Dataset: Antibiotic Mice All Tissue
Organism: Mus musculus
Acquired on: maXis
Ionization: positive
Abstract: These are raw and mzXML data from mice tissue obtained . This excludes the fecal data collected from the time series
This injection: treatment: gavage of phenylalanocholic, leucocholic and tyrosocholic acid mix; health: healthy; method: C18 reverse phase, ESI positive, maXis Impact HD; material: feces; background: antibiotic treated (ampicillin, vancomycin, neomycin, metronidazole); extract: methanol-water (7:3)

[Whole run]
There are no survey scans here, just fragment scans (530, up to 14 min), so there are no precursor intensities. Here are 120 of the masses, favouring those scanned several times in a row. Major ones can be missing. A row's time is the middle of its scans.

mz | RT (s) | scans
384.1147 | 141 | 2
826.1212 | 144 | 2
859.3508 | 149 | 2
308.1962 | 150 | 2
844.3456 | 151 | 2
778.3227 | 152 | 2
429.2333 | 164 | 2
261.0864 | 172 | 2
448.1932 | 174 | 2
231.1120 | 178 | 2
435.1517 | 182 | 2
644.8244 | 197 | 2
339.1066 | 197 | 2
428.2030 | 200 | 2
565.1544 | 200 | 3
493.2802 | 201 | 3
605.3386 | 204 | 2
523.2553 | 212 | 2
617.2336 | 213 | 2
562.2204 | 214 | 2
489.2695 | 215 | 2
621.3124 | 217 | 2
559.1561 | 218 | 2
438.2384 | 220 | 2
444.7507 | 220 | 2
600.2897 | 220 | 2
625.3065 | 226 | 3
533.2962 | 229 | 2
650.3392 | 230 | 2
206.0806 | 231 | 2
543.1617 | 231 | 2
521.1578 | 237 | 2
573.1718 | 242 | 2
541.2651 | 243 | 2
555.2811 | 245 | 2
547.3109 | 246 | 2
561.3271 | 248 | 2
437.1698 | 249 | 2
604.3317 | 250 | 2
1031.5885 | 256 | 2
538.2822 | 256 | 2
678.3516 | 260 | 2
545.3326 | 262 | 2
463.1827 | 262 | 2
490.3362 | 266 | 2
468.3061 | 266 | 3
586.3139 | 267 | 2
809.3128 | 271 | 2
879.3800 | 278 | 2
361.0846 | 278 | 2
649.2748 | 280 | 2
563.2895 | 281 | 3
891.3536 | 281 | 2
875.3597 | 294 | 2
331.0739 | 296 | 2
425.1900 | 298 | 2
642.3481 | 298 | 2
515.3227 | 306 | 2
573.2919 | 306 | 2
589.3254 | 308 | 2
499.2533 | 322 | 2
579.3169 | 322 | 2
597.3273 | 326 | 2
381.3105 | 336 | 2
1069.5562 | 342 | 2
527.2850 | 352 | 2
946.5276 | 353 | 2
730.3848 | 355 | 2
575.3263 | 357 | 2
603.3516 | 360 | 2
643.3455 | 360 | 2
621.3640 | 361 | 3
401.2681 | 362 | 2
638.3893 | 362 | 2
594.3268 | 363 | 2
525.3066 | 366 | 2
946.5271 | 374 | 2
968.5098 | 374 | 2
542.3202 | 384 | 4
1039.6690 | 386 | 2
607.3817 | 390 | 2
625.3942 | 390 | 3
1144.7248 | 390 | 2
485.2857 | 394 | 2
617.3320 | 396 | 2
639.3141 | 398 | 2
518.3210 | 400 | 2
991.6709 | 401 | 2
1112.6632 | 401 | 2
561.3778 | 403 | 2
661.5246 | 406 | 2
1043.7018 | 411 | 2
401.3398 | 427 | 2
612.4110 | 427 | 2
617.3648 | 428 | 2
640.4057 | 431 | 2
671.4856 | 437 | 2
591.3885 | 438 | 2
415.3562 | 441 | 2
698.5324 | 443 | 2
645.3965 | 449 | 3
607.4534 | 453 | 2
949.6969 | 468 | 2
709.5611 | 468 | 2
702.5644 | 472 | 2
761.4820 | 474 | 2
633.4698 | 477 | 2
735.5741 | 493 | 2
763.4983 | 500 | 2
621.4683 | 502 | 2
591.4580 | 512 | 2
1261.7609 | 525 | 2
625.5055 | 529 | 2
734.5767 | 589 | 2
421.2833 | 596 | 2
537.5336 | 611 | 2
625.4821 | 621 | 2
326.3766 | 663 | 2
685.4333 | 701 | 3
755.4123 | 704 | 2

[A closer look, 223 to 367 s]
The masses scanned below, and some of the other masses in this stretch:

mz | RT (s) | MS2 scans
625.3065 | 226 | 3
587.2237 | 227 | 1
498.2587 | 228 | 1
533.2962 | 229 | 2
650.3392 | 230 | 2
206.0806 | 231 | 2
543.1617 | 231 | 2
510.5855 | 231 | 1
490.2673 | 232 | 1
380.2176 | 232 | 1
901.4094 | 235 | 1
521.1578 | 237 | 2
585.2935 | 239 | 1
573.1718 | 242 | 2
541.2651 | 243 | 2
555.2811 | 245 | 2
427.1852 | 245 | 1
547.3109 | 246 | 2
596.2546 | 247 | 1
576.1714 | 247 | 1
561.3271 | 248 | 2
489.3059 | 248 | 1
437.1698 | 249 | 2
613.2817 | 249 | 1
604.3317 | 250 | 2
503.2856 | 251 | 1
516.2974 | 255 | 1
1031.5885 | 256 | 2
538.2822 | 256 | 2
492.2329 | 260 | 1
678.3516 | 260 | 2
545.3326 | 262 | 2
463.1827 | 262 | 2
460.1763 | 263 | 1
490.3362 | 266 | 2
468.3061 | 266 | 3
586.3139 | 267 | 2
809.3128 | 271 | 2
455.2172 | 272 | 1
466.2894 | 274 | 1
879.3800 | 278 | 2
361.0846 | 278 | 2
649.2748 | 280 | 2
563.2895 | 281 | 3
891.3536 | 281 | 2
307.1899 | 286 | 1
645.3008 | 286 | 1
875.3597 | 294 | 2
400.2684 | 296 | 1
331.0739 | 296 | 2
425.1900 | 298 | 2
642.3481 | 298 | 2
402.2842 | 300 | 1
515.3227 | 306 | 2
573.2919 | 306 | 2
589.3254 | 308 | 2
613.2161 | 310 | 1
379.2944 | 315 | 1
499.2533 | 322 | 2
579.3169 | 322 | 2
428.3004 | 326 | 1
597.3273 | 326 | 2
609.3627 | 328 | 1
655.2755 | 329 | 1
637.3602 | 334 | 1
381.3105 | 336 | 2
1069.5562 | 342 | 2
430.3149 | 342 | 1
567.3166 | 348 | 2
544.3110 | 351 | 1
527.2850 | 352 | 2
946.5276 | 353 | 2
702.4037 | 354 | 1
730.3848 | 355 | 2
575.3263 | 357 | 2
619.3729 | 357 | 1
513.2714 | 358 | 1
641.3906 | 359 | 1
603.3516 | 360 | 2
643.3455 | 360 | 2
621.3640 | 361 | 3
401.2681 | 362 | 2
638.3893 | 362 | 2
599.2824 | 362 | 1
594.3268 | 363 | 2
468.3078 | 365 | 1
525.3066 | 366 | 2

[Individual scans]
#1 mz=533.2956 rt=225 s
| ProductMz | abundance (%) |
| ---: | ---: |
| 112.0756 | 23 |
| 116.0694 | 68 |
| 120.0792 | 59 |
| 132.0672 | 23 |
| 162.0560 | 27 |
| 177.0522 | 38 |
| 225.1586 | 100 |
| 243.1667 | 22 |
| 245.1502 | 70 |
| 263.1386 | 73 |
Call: Likely formula C27H40N4O7 ([M+H]+, ion C27H41N4O7+). Confidence 0.70.
Assigned peaks: 112.0756: C6H10NO+; 116.0694: C5H10NO2+; 132.0672: C8H8N2+•; 177.0522: C8H7N3O2+•; 225.1586: C12H21N2O2+; 245.1502: C11H21N2O4+; 263.1386: C14H19N2O3+

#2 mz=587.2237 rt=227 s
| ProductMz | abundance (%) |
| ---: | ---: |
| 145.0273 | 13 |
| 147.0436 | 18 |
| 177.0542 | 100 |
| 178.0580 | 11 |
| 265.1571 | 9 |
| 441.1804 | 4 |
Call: Likely formula C29H34N2O11 ([M+H]+, ion C29H35N2O11+). Confidence 0.91.
Assigned peaks: 145.0273: C9H5O2+; 147.0436: C9H7O2+; 177.0542: C10H9O3+; 265.1571: C19H21O+; 441.1804: C27H25N2O4+

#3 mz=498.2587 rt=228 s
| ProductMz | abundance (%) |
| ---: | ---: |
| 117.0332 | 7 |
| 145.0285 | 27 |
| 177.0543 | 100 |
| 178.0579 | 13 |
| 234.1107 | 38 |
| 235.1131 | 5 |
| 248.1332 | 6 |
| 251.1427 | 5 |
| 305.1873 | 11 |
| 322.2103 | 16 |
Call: Level 3: C27H35N3O6 | [M+H]+ | Di-feruloyl-spermidine or isomer | COc1cc(C=CC(=O)NCCCCNCCCNC(=O)C=Cc2ccc(O)c(OC)c2)ccc1O.
Assigned peaks: 145.0285: C9H5O2+; 177.0543: C10H9O3+; 234.1107: C13H16NO3+; 305.1873: C20H23N3+•; 322.2103: C17H28N3O3+

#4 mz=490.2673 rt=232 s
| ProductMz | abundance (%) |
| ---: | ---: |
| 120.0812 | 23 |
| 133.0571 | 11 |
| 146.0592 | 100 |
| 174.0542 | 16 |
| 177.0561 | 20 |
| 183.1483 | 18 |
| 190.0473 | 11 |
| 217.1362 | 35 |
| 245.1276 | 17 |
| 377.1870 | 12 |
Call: Likely formula C24H35N5O6 ([M+H]+, ion C24H36N5O6+). This scan alone may not settle the call. Confidence 0.72.
Assigned peaks: 120.0812: C8H10N+; 146.0592: C9H8NO+; 174.0542: C10H8NO2+; 177.0561: C13H7N+•; 183.1483: C10H19N2O+; 245.1276: C14H17N2O2+; 377.1870: C23H25N2O3+

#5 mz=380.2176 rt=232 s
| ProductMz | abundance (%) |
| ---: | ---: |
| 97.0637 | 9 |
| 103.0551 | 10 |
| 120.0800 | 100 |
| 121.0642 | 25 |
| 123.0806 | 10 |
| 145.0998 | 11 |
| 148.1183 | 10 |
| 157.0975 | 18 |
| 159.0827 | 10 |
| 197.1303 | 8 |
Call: Likely formula C19H29N3O5 ([M+H]+, ion C19H30N3O5+). Confidence 0.72.
Assigned peaks: 97.0637: C6H9O+; 120.0800: C8H10N+; 121.0642: C8H9O+; 123.0806: C8H11O+; 157.0975: C7H13N2O2+

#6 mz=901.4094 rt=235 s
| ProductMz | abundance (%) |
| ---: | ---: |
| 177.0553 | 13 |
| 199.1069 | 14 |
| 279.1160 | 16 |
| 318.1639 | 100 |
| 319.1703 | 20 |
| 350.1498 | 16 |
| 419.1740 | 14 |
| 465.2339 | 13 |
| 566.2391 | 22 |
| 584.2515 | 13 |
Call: Ion formula probably C42H61N8O12S+. Confidence 0.58.

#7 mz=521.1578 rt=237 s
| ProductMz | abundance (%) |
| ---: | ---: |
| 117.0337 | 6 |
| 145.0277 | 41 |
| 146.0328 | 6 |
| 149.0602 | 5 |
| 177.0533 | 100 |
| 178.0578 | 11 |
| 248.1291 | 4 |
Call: The ion is C24H29N2O9S+. Confidence 0.99. Likely class: Cinnamic acids and derivatives.
Assigned peaks: 117.0337: C8H5O+; 145.0277: C9H5O2+; 149.0602: C9H9O2+; 177.0533: C10H9O3+

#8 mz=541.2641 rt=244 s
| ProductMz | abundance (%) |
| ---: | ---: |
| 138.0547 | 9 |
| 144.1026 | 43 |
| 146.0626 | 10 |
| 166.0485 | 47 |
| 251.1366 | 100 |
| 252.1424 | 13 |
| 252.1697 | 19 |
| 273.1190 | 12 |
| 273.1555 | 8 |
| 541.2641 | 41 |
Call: Fragments with one fitting formula: 138.0547 C7H8NO2+.

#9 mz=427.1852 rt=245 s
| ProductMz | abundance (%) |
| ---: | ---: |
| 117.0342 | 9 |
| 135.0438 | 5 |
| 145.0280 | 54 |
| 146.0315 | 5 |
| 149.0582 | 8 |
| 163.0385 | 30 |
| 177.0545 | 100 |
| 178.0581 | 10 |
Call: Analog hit: Feruloylputrescine | COc1cc(C=CC(=O)NCCCCN)ccc1O | [M+H]+ | delta +162.0317 | +C9H6O3. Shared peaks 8, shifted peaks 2. Ion C23H27N2O6+, neutral C23H26N2O6. Suggests a caffeoyl group added. The formula is firmer than the structure.
Assigned peaks: 117.0342: C8H5O+; 135.0438: C8H7O2+; 145.0280: C9H5O2+; 177.0545: C10H9O3+

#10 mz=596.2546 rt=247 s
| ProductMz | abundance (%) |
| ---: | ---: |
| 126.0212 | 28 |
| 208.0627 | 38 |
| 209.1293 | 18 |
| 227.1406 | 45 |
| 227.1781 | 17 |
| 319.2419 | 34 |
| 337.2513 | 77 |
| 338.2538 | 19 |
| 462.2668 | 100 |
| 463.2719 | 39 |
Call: Tentatively 3-Sulfocholyltaurine, CC(CCC(=O)NCCS(=O)(=O)O)C1CCC2C3C(O)CC4CC(OS(=O)(=O)O)CCC4(C)C3CC(O)C12C or a related isomer (C26H45NO10S2, [M+H]+). Confidence 0.52. Likely class: Steroids and steroid derivatives.
Assigned peaks: 126.0212: C2H8NO3S+; 208.0627: C7H14NO4S+; 227.1781: C17H23+; 319.2419: C24H31+; 337.2513: C24H33O+; 462.2668: C22H40NO9+
Ranked candidates for C26H45NO10S2 [M+H]+: 3-Sulfocholyltaurine, CC(CCC(=O)NCCS(=O)(=O)O)C1CCC2C3C(O)CC4CC(OS(=O)(=O)O)CCC4(C)C3CC(O)C12C, p=0.40; CC(CCC(=O)NCCS(=O)(=O)O)C1CCC2C3C(OS(=O)(=O)O)CC4CC(O)CCC4(C)C3CC(O)C12C, p=0.13; CC(CCC(=O)NCCS(=O)(=O)O)C1CCC2C3C(OS(=O)(=O)O)C(O)C4CC(O)CCC4(C)C3CCC12C, p=0.06; none of these, p=0.41

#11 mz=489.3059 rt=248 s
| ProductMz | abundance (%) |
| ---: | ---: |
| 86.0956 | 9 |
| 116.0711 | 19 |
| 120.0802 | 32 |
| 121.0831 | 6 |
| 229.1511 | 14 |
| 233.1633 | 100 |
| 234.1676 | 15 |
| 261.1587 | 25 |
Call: The ion is C26H41N4O5+. Confidence 1.00.
Assigned peaks: 86.0956: C5H12N+; 116.0711: C5H10NO2+; 120.0802: C8H10N+; 233.1633: C14H21N2O+; 261.1587: C15H21N2O2+

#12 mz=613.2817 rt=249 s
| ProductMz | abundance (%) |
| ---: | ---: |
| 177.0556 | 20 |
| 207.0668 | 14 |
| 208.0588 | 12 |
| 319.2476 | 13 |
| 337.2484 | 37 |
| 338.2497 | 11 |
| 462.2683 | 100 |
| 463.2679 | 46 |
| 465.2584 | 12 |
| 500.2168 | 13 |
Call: Elutes with scan 10, and the two masses fit one molecule, C26H45NO10S2, as [M+H]+ there and [M+NH4]+ here. So this ion is probably C26H49N2O10S2+.
Assigned peaks: 207.0668: C14H9NO+•; 208.0588: C10H10NO4+; 337.2484: C19H33N2O3+; 500.2168: C23H36N2O8S+•

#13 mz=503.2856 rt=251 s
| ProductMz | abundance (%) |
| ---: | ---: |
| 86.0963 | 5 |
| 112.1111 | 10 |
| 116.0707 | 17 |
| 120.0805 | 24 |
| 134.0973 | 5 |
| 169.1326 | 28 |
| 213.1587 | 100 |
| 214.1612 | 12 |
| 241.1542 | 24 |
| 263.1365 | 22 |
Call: The ion is C26H39N4O6+. Confidence 0.96.
Assigned peaks: 86.0963: C5H12N+; 112.1111: C7H14N+; 116.0707: C5H10NO2+; 120.0805: C8H10N+; 169.1326: C9H17N2O+; 213.1587: C11H21N2O2+; 241.1542: C12H21N2O3+

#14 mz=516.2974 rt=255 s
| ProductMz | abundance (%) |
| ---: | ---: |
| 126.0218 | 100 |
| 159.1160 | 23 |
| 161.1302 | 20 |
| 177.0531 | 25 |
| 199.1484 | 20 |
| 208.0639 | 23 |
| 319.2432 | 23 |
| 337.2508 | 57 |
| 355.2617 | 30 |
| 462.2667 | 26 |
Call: Likely formula C26H45NO7S ([M+H]+, ion C26H46NO7S+). Confidence 0.96.
Assigned peaks: 126.0218: C2H8NO3S+; 159.1160: C12H15+; 199.1484: C15H19+; 208.0639: C7H14NO4S+; 319.2432: C21H35S+; 337.2508: C24H33O+; 355.2617: C24H35O2+; 462.2667: C26H40NO4S+ (loss of 3 H2O)

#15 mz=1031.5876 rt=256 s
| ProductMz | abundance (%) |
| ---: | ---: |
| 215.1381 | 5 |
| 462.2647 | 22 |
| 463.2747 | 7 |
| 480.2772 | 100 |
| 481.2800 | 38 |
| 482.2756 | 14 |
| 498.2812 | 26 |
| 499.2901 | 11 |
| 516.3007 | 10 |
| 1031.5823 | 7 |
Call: The ion is C52H91N2O14S2+. Confidence 1.00.
Assigned peaks: 215.1381: C10H19N2O3+; 1031.5823: C52H91N2O14S2+ (precursor)

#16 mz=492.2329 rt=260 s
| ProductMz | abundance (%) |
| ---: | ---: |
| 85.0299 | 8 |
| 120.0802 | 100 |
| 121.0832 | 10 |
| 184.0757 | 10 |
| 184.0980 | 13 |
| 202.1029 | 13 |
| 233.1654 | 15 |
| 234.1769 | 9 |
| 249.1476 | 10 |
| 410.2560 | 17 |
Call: Fragments with one fitting formula: 120.0802 C8H10N+. Often a marker: 120.0802 (phenylalanine immonium); isomers are possible.

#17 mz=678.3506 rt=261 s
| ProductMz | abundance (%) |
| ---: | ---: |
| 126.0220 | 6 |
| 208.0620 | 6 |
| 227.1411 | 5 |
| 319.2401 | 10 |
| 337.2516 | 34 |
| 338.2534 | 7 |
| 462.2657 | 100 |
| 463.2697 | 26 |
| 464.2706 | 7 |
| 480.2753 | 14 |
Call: Likely formula C32H55NO12S ([M+H]+, ion C32H56NO12S+). Confidence 0.95. Likely class: Steroids and steroid derivatives.
Assigned peaks: 126.0220: C2H8NO3S+; 319.2401: C24H31+; 337.2516: C24H33O+
Ranked candidates for C32H55NO12S [M+H]+: CC(CCC(=O)NCCS(=O)(=O)O)C1CCC2C3C(O)CC4CC(OC5OC(CO)C(O)C(O)C5O)CCC4(C)C3CC(O)C12C, p=0.43; none of these, p=0.57

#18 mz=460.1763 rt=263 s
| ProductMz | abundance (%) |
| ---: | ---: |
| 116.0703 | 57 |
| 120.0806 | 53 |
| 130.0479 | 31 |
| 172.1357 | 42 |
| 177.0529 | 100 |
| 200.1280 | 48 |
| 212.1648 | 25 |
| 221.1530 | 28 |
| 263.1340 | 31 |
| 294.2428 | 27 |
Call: Fragments with one fitting formula: 120.0806 C8H10N+, 116.0703 C5H10NO2+. Often a marker: 120.0806 (phenylalanine immonium); isomers are possible.

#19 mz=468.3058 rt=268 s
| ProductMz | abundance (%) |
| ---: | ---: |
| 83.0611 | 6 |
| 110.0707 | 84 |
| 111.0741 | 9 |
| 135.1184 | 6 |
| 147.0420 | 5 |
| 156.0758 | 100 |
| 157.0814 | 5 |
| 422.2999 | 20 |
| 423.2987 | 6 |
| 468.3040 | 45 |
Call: Likely formula C24H41N3O6 ([M+H]+, ion C24H42N3O6+). Confidence 0.90.
Assigned peaks: 83.0611: C4H7N2+; 110.0707: C5H8N3+; 156.0758: C6H10N3O2+; 422.2999: C23H40N3O4+ (loss of CH2O2); 468.3040: C24H42N3O6+ (precursor)

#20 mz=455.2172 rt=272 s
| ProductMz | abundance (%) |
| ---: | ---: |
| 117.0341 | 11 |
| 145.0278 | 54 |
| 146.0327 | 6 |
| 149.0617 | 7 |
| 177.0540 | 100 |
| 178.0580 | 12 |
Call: The ion is C25H31N2O6+. Confidence 1.00. Likely class: Cinnamic acids and derivatives.
Assigned peaks: 117.0341: C8H5O+; 145.0278: C9H5O2+; 177.0540: C10H9O3+

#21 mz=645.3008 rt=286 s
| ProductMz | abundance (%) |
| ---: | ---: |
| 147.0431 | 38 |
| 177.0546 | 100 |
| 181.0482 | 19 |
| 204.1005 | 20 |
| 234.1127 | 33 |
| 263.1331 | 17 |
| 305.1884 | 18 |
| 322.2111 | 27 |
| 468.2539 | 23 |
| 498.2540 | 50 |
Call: Unknown.

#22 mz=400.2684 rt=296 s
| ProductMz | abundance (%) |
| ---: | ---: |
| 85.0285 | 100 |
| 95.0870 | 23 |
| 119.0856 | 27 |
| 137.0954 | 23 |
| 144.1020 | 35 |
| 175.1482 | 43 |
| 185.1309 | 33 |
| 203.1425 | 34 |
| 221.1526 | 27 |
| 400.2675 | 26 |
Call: Lipid: CAR 14:2;O2 (C21H37NO6, [M+H]+). The places of the oxygens and of any double bond are not determined.
Assigned peaks: 85.0285: C4H5O2+; 119.0856: C9H11+; 137.0954: C9H13O+; 144.1020: C7H14NO2+; 175.1482: C13H19+; 203.1425: C14H19O+; 221.1526: C14H21O2+; 400.2675: C21H38NO6+ (precursor)

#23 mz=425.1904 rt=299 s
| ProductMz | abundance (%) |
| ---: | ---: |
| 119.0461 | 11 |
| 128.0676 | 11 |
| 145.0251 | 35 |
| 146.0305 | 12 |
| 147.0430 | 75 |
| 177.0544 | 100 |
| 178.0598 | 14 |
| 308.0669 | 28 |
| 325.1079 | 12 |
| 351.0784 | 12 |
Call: No confident match or formula.

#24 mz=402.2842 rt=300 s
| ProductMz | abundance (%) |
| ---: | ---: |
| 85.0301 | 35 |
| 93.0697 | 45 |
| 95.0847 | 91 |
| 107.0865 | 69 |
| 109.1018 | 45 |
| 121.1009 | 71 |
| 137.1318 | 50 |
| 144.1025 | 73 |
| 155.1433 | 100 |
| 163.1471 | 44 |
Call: Likely formula C21H39NO6 ([M+H]+, ion C21H40NO6+). Confidence 0.85.
Assigned peaks: 93.0697: C7H9+; 95.0847: C7H11+; 109.1018: C8H13+; 121.1009: C9H13+; 137.1318: C10H17+; 144.1025: C7H14NO2+; 155.1433: C10H19O+; 163.1471: C12H19+

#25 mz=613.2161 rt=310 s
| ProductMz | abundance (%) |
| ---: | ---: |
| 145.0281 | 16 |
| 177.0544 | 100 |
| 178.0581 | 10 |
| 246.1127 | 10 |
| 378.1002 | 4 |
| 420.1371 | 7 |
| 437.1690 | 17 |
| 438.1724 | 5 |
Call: Ion formula probably C34H33N2O9+. Confidence 0.63.
Assigned peaks: 145.0281: C9H5O2+; 177.0544: C10H9O3+; 246.1127: C14H16NO3+; 420.1371: C31H18NO+; 437.1690: C24H25N2O6+

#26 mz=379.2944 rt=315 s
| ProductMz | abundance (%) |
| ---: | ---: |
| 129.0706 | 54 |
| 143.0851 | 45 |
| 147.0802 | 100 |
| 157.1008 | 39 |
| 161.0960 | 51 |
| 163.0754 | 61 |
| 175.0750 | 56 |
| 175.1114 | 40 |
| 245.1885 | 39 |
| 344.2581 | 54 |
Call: Level 4: C22H39N2O3+.
Assigned peaks: 143.0851: C11H11+; 147.0802: C10H11O+; 157.1008: C12H13+; 161.0960: C11H13O+; 163.0754: C10H11O2+; 175.0750: C11H11O2+; 175.1114: C12H15O+; 245.1885: C17H25O+; 344.2581: C22H34NO2+ (loss of H2O + NH3)

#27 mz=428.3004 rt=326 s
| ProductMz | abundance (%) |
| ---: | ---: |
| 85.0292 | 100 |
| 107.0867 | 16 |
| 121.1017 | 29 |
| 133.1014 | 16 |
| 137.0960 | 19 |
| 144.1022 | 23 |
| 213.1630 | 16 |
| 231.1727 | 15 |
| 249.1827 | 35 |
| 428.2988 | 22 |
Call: Fragments are those of a acylcarnitine. Mass fits CAR 16:2;O2, C23H41NO6, as [M+H]+.
Assigned peaks: 121.1017: C9H13+; 133.1014: C10H13+; 137.0960: C9H13O+; 144.1022: C7H14NO2+; 213.1630: C16H21+; 231.1727: C16H23O+; 428.2988: C23H42NO6+ (precursor)

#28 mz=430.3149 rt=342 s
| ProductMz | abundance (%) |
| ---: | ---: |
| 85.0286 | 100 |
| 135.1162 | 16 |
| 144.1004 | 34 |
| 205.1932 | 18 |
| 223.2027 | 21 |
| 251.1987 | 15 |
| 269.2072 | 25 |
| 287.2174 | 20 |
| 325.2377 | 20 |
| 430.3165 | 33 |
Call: Fragments are those of a acylcarnitine. Mass fits CAR 16:1;O2, C23H43NO6, as [M+H]+.
Assigned peaks: 85.0286: C4H5O2+; 135.1162: C10H15+; 251.1987: C16H27O2+; 325.2377: C19H33O4+; 430.3165: C23H44NO6+ (precursor)

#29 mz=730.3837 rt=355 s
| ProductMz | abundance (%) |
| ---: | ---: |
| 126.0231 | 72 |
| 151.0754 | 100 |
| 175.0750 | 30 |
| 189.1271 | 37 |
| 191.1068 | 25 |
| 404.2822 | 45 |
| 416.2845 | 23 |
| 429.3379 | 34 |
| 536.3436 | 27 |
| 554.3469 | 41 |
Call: Likely formula C36H59NO12S ([M+H]+, ion C36H60NO12S+). Confidence 0.70.
Assigned peaks: 151.0754: C9H11O2+; 175.0750: C11H11O2+; 189.1271: C13H17O+; 191.1068: C12H15O2+; 404.2822: C21H42NO4S+; 429.3379: C25H49O3S+; 536.3436: C26H50NO10+
Ranked candidates for C36H59NO12S [M+H]+: Cc1c(OC2OC(C(=O)O)C(O)C(O)C2O)cc2c(c1C)OC(C)(CCCC(C)CCCC(C)CCCC(C)C(=O)NCCS(=O)(=O)O)CC2 (in silico), p=0.17; none of these, p=0.83

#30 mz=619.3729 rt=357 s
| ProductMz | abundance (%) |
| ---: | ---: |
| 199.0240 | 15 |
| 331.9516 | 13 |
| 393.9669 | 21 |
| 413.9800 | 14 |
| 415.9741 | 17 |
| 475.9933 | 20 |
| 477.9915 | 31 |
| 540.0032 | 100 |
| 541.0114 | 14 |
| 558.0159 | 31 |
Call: No annotation.

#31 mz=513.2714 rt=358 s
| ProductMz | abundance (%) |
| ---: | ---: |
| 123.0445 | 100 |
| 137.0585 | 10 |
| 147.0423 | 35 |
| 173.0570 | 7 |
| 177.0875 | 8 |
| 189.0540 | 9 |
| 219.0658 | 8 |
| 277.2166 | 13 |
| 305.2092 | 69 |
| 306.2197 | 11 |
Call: Fragments with one fitting formula: 123.0445 C7H7O2+.

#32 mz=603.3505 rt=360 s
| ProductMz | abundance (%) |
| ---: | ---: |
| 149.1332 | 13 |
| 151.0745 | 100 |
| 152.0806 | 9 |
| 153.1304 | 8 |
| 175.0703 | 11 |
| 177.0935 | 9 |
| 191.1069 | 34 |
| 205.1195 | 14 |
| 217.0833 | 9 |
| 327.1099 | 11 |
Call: Ion formula probably C34H51O9+. This scan alone may not settle the call. Confidence 0.87.
Assigned peaks: 151.0745: C9H11O2+; 191.1069: C12H15O2+

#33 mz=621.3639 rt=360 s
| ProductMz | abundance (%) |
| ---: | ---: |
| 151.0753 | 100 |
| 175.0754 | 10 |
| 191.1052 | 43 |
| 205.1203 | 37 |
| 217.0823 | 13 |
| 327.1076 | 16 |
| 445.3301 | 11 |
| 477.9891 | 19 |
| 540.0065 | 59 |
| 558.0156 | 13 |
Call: Likely formula C34H52O10 ([M+H]+, ion C34H53O10+). Confidence 0.75.
Assigned peaks: 151.0753: C9H11O2+; 175.0754: C11H11O2+; 191.1052: C12H15O2+; 327.1076: C15H19O8+; 445.3301: C28H45O4+

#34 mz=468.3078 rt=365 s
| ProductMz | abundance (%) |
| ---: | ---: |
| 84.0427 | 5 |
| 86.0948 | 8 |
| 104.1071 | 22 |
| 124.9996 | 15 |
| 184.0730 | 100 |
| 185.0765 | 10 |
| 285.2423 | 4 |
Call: Level 3: LPC 14:0 | C22H46NO7P | [M+H]+. Branching and the place of the chain on the backbone are not determined.
Assigned peaks: 104.1071: C5H14NO+; 124.9996: C2H6O4P+; 184.0730: C5H15NO4P+; 285.2423: C17H33O3+

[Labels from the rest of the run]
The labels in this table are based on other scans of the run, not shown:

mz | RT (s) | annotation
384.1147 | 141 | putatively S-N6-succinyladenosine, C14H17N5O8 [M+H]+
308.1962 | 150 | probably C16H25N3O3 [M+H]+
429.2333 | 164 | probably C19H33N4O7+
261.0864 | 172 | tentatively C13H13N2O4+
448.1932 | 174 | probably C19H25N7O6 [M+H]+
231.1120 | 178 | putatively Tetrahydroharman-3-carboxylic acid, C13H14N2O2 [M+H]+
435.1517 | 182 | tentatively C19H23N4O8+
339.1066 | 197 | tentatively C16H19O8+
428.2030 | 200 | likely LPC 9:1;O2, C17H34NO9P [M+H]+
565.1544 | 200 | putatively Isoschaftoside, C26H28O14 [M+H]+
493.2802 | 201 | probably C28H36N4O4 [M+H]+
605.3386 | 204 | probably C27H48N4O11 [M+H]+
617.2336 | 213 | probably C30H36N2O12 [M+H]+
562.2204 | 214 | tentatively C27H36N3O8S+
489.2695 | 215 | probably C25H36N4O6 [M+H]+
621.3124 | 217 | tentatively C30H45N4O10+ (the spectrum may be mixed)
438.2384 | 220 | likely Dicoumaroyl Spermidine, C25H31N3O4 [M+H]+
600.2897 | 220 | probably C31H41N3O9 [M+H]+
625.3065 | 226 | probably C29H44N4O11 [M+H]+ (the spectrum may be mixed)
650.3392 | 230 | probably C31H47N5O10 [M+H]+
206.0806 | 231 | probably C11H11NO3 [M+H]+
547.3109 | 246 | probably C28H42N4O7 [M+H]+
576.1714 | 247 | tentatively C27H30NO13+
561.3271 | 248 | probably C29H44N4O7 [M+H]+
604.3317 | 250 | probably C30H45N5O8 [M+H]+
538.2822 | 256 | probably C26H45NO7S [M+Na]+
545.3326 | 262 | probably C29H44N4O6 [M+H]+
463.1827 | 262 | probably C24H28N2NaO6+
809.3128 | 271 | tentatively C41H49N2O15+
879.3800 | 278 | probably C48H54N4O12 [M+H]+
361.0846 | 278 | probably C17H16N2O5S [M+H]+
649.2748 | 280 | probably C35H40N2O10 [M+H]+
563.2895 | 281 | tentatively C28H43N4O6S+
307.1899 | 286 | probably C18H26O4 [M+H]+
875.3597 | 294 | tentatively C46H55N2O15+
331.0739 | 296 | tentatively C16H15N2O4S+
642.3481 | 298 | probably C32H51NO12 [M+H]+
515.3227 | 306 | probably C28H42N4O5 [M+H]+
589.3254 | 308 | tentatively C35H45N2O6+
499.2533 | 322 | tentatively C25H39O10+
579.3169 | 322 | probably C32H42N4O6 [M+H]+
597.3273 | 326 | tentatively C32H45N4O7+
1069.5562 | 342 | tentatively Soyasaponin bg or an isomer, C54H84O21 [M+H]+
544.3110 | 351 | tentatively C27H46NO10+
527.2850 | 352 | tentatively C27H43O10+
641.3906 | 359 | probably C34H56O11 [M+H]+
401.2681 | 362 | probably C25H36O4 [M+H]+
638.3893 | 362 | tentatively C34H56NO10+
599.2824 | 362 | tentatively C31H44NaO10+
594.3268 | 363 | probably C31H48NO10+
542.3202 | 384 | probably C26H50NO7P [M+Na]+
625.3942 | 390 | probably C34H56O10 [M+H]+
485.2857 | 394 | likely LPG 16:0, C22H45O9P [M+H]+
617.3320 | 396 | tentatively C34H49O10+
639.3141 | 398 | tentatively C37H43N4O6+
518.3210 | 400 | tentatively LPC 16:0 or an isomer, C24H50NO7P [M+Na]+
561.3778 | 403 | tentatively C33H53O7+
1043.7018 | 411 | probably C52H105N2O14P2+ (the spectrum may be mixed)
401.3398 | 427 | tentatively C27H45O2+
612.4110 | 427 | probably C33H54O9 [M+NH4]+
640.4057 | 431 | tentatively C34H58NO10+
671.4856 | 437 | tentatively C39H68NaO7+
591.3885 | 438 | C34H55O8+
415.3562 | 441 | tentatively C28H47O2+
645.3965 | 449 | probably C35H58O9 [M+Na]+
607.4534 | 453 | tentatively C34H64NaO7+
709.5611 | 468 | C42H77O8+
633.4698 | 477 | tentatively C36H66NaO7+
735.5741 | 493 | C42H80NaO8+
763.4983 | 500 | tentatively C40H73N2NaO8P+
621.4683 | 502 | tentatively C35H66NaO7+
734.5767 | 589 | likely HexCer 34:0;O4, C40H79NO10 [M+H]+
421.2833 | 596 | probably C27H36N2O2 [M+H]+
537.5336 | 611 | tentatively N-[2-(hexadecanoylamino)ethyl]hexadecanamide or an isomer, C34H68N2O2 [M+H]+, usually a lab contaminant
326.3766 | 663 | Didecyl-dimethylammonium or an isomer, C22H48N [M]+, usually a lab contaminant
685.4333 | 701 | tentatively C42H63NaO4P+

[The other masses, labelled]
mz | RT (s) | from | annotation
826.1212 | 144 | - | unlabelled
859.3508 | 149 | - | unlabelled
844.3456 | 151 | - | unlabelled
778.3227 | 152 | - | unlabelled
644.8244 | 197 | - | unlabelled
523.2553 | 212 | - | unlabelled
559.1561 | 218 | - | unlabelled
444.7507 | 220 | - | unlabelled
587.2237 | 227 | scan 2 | probably C29H34N2O11 [M+H]+
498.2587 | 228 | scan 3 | tentatively Di-feruloyl-spermidine or an isomer, C27H35N3O6 [M+H]+
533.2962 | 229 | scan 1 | probably C27H40N4O7 [M+H]+
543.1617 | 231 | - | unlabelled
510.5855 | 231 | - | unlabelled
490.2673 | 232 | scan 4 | probably C24H35N5O6 [M+H]+
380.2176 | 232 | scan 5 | probably C19H29N3O5 [M+H]+
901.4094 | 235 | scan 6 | tentatively C42H61N8O12S+
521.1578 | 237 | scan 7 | C24H29N2O9S+
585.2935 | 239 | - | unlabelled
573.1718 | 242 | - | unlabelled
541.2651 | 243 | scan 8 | unlabelled
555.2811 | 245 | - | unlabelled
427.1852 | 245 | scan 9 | probably C23H26N2O6 [M+H]+
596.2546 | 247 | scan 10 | tentatively 3-Sulfocholyltaurine or an isomer, C26H45NO10S2 [M+H]+
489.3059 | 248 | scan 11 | C26H41N4O5+
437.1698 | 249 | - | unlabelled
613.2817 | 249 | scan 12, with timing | probably [M+NH4]+ of the molecule that gives 596.2546 (tentatively 3-Sulfocholyltaurine or an isomer)
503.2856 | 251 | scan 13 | C26H39N4O6+
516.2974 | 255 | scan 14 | probably C26H45NO7S [M+H]+
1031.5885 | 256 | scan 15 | C52H91N2O14S2+
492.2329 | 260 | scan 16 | unlabelled
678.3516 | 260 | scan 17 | probably C32H55NO12S [M+H]+
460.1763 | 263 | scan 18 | unlabelled
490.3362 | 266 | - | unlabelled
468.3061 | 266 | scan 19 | probably C24H41N3O6 [M+H]+
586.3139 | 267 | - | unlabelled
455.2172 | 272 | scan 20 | C25H31N2O6+
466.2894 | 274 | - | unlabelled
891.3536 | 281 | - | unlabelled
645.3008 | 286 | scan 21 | unlabelled
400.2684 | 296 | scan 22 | CAR 14:2;O2, C21H37NO6 [M+H]+
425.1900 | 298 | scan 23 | unlabelled
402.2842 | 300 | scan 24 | probably C21H39NO6 [M+H]+
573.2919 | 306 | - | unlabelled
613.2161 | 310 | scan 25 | tentatively C34H33N2O9+
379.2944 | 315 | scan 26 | C22H39N2O3+
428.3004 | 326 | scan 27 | CAR 16:2;O2, C23H41NO6 [M+H]+
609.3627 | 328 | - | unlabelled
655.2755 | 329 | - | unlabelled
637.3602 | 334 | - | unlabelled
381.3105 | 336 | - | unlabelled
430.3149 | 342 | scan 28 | CAR 16:1;O2, C23H43NO6 [M+H]+
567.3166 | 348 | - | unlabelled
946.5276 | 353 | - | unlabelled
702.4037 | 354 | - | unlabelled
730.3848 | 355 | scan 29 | probably C36H59NO12S [M+H]+
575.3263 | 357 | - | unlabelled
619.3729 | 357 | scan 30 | unlabelled
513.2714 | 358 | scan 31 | unlabelled
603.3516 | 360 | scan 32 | tentatively C34H51O9+
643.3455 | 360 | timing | probably [M+Na]+ of the molecule that gives 621.3640 (C34H52O10)
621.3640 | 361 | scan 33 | probably C34H52O10 [M+H]+
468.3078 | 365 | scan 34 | LPC 14:0, C22H46NO7P [M+H]+
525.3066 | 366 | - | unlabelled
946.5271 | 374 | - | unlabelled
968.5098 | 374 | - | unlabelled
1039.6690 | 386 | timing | probably [2M+H]+ of the molecule that gives 542.3202 (C26H50NO7P)
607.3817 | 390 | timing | probably [M+H-H2O]+ of the molecule that gives 625.3942 (C34H56O10)
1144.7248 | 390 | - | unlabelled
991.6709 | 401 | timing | probably [2M+H]+ of the molecule that gives 518.3210 (tentatively LPC 16:0 or an isomer)
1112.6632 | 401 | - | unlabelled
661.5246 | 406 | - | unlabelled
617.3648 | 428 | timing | probably [M+Na]+ of the molecule that gives 612.4110 (C33H54O9)
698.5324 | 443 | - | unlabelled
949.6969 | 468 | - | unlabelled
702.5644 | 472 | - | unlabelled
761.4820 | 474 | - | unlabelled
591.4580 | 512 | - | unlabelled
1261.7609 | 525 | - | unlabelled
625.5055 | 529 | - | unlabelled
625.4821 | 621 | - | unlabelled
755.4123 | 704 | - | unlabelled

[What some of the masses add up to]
- At 247 s, 2 masses probably come from one molecule, tentatively 3-Sulfocholyltaurine or an isomer (C26H45NO10S2): 596.2546 [M+H]+ and 613.2817 [M+NH4]+.
- At 361 s, 2 masses probably come from one molecule, C34H52O10: 621.3640 [M+H]+ and 643.3455 [M+Na]+.
- At 384 s, 2 masses probably come from one molecule, C26H50NO7P: 542.3202 [M+Na]+ and 1039.6690 [2M+H]+.
- At 390 s, 2 masses probably come from one molecule, C34H56O10: 625.3942 [M+H]+ and 607.3817 [M+H-H2O]+.
- At 400 s, 2 masses probably come from one molecule, tentatively LPC 16:0 or an isomer (C24H50NO7P): 518.3210 [M+Na]+ and 991.6709 [2M+H]+.
- At 427 s, 2 masses probably come from one molecule, C33H54O9: 612.4110 [M+NH4]+ and 617.3648 [M+Na]+.